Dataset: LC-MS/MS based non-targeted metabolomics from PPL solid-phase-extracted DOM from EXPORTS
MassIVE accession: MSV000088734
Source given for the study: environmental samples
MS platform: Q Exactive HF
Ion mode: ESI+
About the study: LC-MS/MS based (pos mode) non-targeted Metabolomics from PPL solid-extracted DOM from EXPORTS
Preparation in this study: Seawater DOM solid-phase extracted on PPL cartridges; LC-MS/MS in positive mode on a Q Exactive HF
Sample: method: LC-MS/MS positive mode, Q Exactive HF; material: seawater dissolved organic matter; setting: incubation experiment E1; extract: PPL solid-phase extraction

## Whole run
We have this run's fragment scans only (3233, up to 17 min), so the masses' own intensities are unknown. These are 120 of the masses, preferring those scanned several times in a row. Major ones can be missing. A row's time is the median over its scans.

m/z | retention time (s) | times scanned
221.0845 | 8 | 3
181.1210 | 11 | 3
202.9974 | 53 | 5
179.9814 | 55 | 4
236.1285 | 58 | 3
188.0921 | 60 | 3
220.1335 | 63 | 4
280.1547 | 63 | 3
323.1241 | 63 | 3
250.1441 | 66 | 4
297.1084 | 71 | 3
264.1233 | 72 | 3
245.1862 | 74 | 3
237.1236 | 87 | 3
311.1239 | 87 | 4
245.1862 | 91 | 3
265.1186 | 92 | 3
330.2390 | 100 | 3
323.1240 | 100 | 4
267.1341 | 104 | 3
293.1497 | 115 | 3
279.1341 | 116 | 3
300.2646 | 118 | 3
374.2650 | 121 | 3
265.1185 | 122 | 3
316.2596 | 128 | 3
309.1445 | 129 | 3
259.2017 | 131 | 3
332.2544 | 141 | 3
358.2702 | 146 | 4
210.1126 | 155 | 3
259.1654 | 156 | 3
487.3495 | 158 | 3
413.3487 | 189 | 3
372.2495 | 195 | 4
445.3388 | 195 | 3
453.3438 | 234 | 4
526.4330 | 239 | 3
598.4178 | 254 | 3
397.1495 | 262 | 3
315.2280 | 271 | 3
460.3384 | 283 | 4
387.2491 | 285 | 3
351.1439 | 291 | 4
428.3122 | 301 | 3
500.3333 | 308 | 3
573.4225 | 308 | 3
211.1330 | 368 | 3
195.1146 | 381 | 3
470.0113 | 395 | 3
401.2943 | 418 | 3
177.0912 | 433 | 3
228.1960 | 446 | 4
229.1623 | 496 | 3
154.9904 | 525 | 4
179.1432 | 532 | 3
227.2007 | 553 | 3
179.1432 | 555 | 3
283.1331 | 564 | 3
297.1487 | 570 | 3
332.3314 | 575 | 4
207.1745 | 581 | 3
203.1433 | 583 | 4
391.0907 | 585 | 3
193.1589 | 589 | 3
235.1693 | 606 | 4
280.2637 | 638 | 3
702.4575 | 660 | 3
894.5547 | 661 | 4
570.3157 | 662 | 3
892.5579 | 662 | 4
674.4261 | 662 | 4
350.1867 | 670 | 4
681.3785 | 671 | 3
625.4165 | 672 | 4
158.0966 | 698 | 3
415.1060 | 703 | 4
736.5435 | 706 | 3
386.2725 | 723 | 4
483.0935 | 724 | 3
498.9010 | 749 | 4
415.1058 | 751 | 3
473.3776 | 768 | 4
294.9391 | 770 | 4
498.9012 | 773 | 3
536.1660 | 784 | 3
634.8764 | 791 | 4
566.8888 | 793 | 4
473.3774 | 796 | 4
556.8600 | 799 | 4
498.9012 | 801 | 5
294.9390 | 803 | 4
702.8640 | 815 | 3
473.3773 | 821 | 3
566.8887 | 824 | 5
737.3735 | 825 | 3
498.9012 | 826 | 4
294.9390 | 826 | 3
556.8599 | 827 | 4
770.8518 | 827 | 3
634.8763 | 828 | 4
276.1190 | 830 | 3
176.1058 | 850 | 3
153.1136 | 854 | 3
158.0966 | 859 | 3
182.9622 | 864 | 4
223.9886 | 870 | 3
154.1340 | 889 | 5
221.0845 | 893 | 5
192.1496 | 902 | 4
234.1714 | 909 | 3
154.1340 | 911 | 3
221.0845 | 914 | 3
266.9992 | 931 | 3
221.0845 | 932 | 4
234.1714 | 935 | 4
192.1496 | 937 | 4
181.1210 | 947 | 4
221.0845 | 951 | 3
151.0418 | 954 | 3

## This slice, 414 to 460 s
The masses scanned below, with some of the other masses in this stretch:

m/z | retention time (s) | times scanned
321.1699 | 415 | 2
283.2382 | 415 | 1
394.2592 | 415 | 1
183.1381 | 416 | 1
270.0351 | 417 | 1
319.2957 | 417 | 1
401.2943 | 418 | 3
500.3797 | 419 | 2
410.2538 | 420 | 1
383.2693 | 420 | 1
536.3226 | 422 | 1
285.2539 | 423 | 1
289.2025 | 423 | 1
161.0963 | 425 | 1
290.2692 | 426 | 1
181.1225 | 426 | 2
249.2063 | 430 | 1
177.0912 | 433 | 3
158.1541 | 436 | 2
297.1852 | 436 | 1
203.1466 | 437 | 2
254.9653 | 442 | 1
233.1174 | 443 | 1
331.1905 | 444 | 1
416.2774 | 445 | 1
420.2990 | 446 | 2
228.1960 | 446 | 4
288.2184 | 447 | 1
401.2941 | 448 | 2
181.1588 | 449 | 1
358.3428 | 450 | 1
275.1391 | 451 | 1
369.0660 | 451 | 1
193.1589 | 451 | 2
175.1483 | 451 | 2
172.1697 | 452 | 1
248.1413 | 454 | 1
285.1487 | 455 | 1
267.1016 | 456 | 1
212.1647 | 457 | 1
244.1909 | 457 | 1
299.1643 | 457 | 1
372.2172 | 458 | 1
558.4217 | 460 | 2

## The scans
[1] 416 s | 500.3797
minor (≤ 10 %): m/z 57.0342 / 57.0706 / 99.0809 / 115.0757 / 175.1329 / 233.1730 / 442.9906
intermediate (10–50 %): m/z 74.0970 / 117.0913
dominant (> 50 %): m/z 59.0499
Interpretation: The ion is C24H54NO9+. Likely class: Organooxygen compounds.
Assigned peaks:
  57.0342: C3H5O+
  59.0499: C3H7O+
  117.0913: C6H13O2+
  175.1329: C9H19O3+

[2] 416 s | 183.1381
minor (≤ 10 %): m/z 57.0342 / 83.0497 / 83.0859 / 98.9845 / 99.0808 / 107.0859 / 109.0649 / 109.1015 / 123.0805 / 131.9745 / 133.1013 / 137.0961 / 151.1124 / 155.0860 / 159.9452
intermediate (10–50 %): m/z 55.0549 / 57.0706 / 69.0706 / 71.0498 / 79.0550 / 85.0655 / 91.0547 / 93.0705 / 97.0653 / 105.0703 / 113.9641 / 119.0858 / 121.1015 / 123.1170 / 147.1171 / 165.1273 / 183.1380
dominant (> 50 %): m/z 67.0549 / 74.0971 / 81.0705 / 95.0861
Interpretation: Ion C11H19O2+, likely [M+H]+ of C11H18O2; structure open.
Assigned peaks:
  55.0549: C4H7+
  57.0342: C3H5O+
  57.0706: C4H9+
  67.0549: C5H7+
  69.0706: C5H9+
  71.0498: C4H7O+
  79.0550: C6H7+
  81.0705: C6H9+
  83.0497: C5H7O+
  83.0859: C6H11+
  85.0655: C5H9O+ (C6H10O lost)
  91.0547: C7H7+
  93.0705: C7H9+ (C4H10O2 lost)
  95.0861: C7H11+ (C4H8O2 lost)
  97.0653: C6H9O+ (C5H10O lost)
  99.0808: C6H11O+ (C5H8O lost)
  105.0703: C8H9+
  107.0859: C8H11+ (C3H8O2 lost)
  109.0649: C7H9O+ (C4H10O lost)
  109.1015: C8H13+ (C3H6O2 lost)
  119.0858: C9H11+
  121.1015: C9H13+ (C2H6O2 lost)
  123.0805: C8H11O+ (C3H8O lost)
  123.1170: C9H15+ (C2H4O2 lost)
  133.1013: C10H13+
  137.0961: C9H13O+ (C2H6O lost)
  147.1171: C11H15+ (2 H2O lost)
  151.1124: C10H15O+ (CH4O lost)
  165.1273: C11H17O+ (H2O lost)
  183.1380: C11H19O2+ (precursor)

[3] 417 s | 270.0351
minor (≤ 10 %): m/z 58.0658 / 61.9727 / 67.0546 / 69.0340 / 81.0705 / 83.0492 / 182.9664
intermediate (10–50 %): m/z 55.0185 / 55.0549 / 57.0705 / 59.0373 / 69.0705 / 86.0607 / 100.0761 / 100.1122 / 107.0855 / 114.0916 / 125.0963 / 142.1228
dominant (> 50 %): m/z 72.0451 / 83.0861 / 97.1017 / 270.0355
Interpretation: By mass alone: 72.0451 C3H6NO+, 69.0705 C5H9+, 69.0340 C4H5O+, 67.0546 C5H7+, 58.0658 C3H8N+, 57.0705 C4H9+, 55.0549 C4H7+, 55.0185 C3H3O+. No confident formula. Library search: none.

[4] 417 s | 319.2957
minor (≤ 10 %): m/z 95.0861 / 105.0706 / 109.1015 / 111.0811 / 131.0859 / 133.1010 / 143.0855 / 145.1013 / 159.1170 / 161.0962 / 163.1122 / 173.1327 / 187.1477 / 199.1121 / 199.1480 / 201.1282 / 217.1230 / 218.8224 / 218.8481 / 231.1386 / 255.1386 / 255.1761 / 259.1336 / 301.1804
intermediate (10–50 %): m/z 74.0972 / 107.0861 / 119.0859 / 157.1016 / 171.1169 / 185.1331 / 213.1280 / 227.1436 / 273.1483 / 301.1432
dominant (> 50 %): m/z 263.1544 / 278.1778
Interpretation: By mass alone: 119.0859 C9H11+, 111.0811 C7H11O+, 109.1015 C8H13+, 107.0861 C8H11+, 105.0706 C8H9+, 95.0861 C7H11+, 74.0972 C4H12N+. No confident formula. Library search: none.

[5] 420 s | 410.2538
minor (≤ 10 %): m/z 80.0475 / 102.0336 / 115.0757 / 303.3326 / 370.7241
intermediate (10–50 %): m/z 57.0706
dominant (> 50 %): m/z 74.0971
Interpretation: Ion formula probably C22H36NO6+.
Assigned peaks:
  57.0706: C4H9+
  74.0971: C4H12N+
Chance of each structure for C22H35NO6 [M+H]+:
  25% CCCCNC(=O)C1OC2OC3(CCCCC3)OC2C2OC3(CCCCC3)OC12
  75% other

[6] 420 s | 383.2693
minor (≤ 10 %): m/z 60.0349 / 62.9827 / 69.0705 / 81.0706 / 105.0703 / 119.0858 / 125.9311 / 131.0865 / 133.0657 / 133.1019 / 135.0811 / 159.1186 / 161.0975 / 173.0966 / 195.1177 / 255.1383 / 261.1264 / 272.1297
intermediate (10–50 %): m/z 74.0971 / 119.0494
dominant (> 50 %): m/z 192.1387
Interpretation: The ion is C24H35N2O2+. Likely class: Benzene and substituted derivatives.
Assigned peaks:
  69.0705: C5H9+
  74.0971: C4H12N+
  81.0706: C6H9+
  105.0703: C8H9+
  119.0494: C8H7O+
  119.0858: C9H11+
  131.0865: C10H11+
  133.0657: C9H9O+
  133.1019: C10H13+
  135.0811: C9H11O+
  161.0975: C11H13O+
  173.0966: C12H13O+
  192.1387: C12H18NO+
  195.1177: C15H15+
  255.1383: C17H19O2+

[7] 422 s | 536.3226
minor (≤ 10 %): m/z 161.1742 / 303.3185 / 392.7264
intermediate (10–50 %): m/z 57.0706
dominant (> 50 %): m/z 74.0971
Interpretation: By mass alone: 74.0971 C4H12N+, 57.0706 C4H9+. No confident formula. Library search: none.

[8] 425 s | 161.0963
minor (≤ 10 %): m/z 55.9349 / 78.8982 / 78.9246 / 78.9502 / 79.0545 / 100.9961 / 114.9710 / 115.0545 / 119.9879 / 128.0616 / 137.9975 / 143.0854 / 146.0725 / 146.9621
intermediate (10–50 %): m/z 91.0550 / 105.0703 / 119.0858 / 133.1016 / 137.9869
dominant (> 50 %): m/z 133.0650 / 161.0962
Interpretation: The ion is C11H13O+.
Assigned peaks:
  91.0550: C7H7+ (C4H6O lost)
  105.0703: C8H9+ (C3H4O lost)
  119.0858: C9H11+ (C2H2O lost)
  133.0650: C9H9O+ (C2H4 lost)
  133.1016: C10H13+ (CO lost)
  143.0854: C11H11+ (H2O lost)
  161.0962: C11H13O+ (precursor)

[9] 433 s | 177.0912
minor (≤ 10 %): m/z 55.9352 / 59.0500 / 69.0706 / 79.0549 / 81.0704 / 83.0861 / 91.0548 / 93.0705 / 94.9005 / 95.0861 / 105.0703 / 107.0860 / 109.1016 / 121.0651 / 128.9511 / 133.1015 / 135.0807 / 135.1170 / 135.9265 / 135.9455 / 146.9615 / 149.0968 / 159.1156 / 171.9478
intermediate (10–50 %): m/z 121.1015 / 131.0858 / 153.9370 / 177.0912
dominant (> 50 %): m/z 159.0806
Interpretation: The ion is C11H13O2+.
Assigned peaks:
  93.0705: C7H9+ (C4H4O2 lost)
  95.0861: C7H11+ (C4H2O2 lost)
  107.0860: C8H11+ (C3H2O2 lost)
  121.1015: C9H13+ (C2O2 lost)
  131.0858: C10H11+ (CH2O2 lost)
  159.0806: C11H11O+ (H2O lost)
  177.0912: C11H13O2+ (precursor)

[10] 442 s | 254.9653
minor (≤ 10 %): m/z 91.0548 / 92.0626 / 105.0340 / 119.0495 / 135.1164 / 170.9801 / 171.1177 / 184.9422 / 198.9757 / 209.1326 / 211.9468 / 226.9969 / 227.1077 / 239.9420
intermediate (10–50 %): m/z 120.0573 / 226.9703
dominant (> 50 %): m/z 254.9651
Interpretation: The ion is C10H8BrO3+.
Assigned peaks:
  91.0548: C7H7+
  92.0626: C7H8+•
  120.0573: C8H8O+•
  170.9801: C7H8Br+ (C3O3 lost)
  226.9703: C9H8BrO2+ (CO lost)
  254.9651: C10H8BrO3+ (precursor)

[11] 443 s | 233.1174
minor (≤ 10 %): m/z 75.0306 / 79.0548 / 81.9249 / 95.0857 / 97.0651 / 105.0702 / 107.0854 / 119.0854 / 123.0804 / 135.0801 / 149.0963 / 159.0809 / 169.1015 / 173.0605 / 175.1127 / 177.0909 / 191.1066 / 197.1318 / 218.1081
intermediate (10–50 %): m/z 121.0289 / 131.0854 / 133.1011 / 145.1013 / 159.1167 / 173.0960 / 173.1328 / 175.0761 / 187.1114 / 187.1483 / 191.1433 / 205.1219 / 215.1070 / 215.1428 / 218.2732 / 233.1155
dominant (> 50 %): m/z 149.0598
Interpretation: Ion C14H17O3+, likely [M+H-H2O]+ of C14H18O4; structure open. Likely class: Organooxygen compounds. A better scan would help confirm this.
Assigned peaks:
  79.0548: C6H7+
  95.0857: C7H11+
  97.0651: C6H9O+
  105.0702: C8H9+
  107.0854: C8H11+
  119.0854: C9H11+
  121.0289: C7H5O2+
  123.0804: C8H11O+
  131.0854: C10H11+
  133.1011: C10H13+
  135.0801: C9H11O+ (C5H6O2 lost)
  145.1013: C11H13+ (C3H4O3 lost)
  149.0598: C9H9O2+ (C5H8O lost)
  149.0963: C10H13O+ (C4H4O2 lost)
  159.0809: C11H11O+ (C3H6O2 lost)
  159.1167: C12H15+ (C2H2O3 lost)
  169.1015: C13H13+ (CH2O2 + H2O lost)
  173.0605: C11H9O2+ (C3H8O lost)
  173.0960: C12H13O+ (C2H4O2 lost)
  175.0761: C11H11O2+ (C3H6O lost)
  175.1127: C12H15O+ (C2H2O2 lost)
  177.0909: C11H13O2+ (C3H4O lost)
  191.1066: C12H15O2+ (C2H2O lost)
  215.1070: C14H15O2+ (H2O lost)
  233.1155: C14H17O3+ (precursor)
Chance of each structure for C14H18O4 [M+H-H2O]+:
  8% 6-(4-ethoxyphenyl)-6-oxohexanoic acid, CCOc1ccc(C(=O)CCCCC(=O)O)cc1
  3% 5-(4-ethoxyphenyl)-3-methyl-5-oxopentanoic acid, CCOc1ccc(C(=O)CC(C)CC(=O)O)cc1
  89% other

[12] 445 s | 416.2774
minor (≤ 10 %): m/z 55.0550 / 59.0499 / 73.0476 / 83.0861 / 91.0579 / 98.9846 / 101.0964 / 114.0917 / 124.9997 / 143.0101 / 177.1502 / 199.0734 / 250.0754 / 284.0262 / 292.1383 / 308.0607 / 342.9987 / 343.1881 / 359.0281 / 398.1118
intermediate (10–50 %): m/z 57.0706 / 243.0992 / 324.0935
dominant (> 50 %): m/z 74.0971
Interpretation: The ion is C18H43NO7P+. Likely class: Organic phosphoric acids and derivatives.
Assigned peaks:
  55.0550: C4H7+
  57.0706: C4H9+
  83.0861: C6H11+
  98.9846: H4O4P+
  101.0964: C6H13O+
  143.0101: C2H8O5P+
  243.0992: C8H20O6P+

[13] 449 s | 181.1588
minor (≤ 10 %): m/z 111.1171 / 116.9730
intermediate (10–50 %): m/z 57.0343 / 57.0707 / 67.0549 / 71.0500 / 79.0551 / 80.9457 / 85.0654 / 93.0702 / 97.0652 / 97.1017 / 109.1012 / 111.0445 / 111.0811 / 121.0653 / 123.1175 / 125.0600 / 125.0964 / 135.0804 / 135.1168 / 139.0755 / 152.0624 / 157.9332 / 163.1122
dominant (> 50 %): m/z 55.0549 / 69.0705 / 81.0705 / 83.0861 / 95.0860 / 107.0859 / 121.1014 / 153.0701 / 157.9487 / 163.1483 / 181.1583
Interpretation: The ion is C12H21O+.
Assigned peaks:
  55.0549: C4H7+
  57.0343: C3H5O+
  57.0707: C4H9+
  67.0549: C5H7+
  69.0705: C5H9+
  71.0500: C4H7O+
  79.0551: C6H7+
  81.0705: C6H9+
  83.0861: C6H11+ (C6H10O lost)
  85.0654: C5H9O+ (C7H12 lost)
  93.0702: C7H9+ (C5H12O lost)
  95.0860: C7H11+ (C5H10O lost)
  97.0652: C6H9O+ (C6H12 lost)
  97.1017: C7H13+ (C5H8O lost)
  107.0859: C8H11+ (C4H10O lost)
  109.1012: C8H13+ (C4H8O lost)
  111.0811: C7H11O+ (C5H10 lost)
  111.1171: C8H15+ (C4H6O lost)
  121.1014: C9H13+ (C3H8O lost)
  123.1175: C9H15+ (C3H6O lost)
  125.0964: C8H13O+ (C4H8 lost)
  135.1168: C10H15+ (C2H6O lost)
  163.1483: C12H19+ (H2O lost)
  181.1583: C12H21O+ (precursor)

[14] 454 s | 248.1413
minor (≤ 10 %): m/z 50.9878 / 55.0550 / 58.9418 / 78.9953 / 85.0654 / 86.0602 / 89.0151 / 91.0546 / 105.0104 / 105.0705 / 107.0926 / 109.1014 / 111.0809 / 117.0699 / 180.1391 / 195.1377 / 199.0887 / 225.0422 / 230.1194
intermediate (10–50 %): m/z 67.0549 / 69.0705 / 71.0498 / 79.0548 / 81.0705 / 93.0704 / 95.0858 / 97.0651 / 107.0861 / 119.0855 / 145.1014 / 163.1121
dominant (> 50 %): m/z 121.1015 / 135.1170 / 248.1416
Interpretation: By mass alone: 163.1121 C11H15O+, 145.1014 C11H13+, 135.1170 C10H15+, 121.1015 C9H13+, 119.0855 C9H11+, 117.0699 C9H9+, 111.0809 C7H11O+, 109.1014 C8H13+, 107.0861 C8H11+, 105.0705 C8H9+, 97.0651 C6H9O+, 95.0858 C7H11+, 93.0704 C7H9+, 91.0546 C7H7+, 86.0602 C4H8NO+, 85.0654 C5H9O+, 81.0705 C6H9+, 79.0548 C6H7+, 71.0498 C4H7O+, 69.0705 C5H9+, 67.0549 C5H7+. Possible markers: 91.0546 (benzyl or tropylium). No confident formula. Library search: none.

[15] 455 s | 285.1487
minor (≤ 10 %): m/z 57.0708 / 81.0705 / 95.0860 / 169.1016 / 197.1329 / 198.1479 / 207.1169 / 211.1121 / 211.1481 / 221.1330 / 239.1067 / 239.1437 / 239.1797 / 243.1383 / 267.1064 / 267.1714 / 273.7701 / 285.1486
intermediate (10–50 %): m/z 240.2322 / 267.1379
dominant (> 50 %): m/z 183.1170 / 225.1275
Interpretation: The ion is C18H21O3+.
Assigned peaks:
  183.1170: C14H15+
  197.1329: C15H17+ (C3H4O3 lost)
  225.1275: C16H17O+ (C2H4O2 lost)
  285.1486: C18H21O3+ (precursor)

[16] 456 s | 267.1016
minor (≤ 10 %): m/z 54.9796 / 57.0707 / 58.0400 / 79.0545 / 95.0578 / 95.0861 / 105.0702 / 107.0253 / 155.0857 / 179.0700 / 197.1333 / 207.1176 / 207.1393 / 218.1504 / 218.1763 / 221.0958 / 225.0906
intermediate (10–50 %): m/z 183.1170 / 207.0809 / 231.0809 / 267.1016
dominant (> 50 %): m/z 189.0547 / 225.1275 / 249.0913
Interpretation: The ion is C17H15O3+.
Assigned peaks:
  183.1170: C14H15+ (C3O3 lost)
  189.0547: C11H9O3+ (C6H6 lost)
  207.0809: C15H11O+ (C2H4O2 lost)
  231.0809: C17H11O+ (2 H2O lost)
  249.0913: C17H13O2+ (H2O lost)
  267.1016: C17H15O3+ (precursor)

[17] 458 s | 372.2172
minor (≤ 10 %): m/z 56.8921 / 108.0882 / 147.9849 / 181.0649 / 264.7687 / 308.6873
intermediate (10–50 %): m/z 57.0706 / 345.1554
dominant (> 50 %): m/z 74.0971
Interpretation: The ion is C22H30NO4+.
Assigned peaks:
  57.0706: C4H9+
  74.0971: C4H12N+
  181.0649: C13H9O+

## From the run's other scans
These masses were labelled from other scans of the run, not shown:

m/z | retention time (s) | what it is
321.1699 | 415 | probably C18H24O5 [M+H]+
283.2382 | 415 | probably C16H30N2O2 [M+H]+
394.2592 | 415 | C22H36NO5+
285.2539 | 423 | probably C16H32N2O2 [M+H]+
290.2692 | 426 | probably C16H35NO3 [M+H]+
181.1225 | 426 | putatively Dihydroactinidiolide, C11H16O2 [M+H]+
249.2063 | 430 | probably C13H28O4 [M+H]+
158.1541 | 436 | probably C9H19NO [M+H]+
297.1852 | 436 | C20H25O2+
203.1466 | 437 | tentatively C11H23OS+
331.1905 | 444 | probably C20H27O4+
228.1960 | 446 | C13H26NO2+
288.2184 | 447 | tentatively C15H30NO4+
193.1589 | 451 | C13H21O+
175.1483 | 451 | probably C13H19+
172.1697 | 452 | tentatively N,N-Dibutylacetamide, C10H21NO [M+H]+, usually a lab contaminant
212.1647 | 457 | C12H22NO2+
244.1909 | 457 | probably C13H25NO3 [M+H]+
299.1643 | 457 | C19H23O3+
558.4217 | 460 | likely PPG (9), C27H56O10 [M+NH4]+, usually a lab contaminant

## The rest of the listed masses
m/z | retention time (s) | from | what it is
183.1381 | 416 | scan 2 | probably C11H18O2 [M+H]+
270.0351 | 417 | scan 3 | unassigned
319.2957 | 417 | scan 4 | unassigned
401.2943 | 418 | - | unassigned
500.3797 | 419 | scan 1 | C24H54NO9+
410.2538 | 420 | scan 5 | tentatively C22H36NO6+
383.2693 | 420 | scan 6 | C24H35N2O2+
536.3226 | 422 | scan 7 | unassigned
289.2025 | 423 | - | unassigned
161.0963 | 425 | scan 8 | C11H13O+
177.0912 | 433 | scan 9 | C11H13O2+
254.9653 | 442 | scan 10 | C10H8BrO3+
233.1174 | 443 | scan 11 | probably C14H18O4 [M+H-H2O]+
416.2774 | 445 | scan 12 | C18H43NO7P+
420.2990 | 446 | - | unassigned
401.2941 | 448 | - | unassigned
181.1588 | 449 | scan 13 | C12H21O+
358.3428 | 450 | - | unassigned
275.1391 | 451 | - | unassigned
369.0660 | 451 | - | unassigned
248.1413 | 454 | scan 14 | unassigned
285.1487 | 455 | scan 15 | C18H21O3+
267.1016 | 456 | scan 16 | C17H15O3+
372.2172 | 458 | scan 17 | C22H30NO4+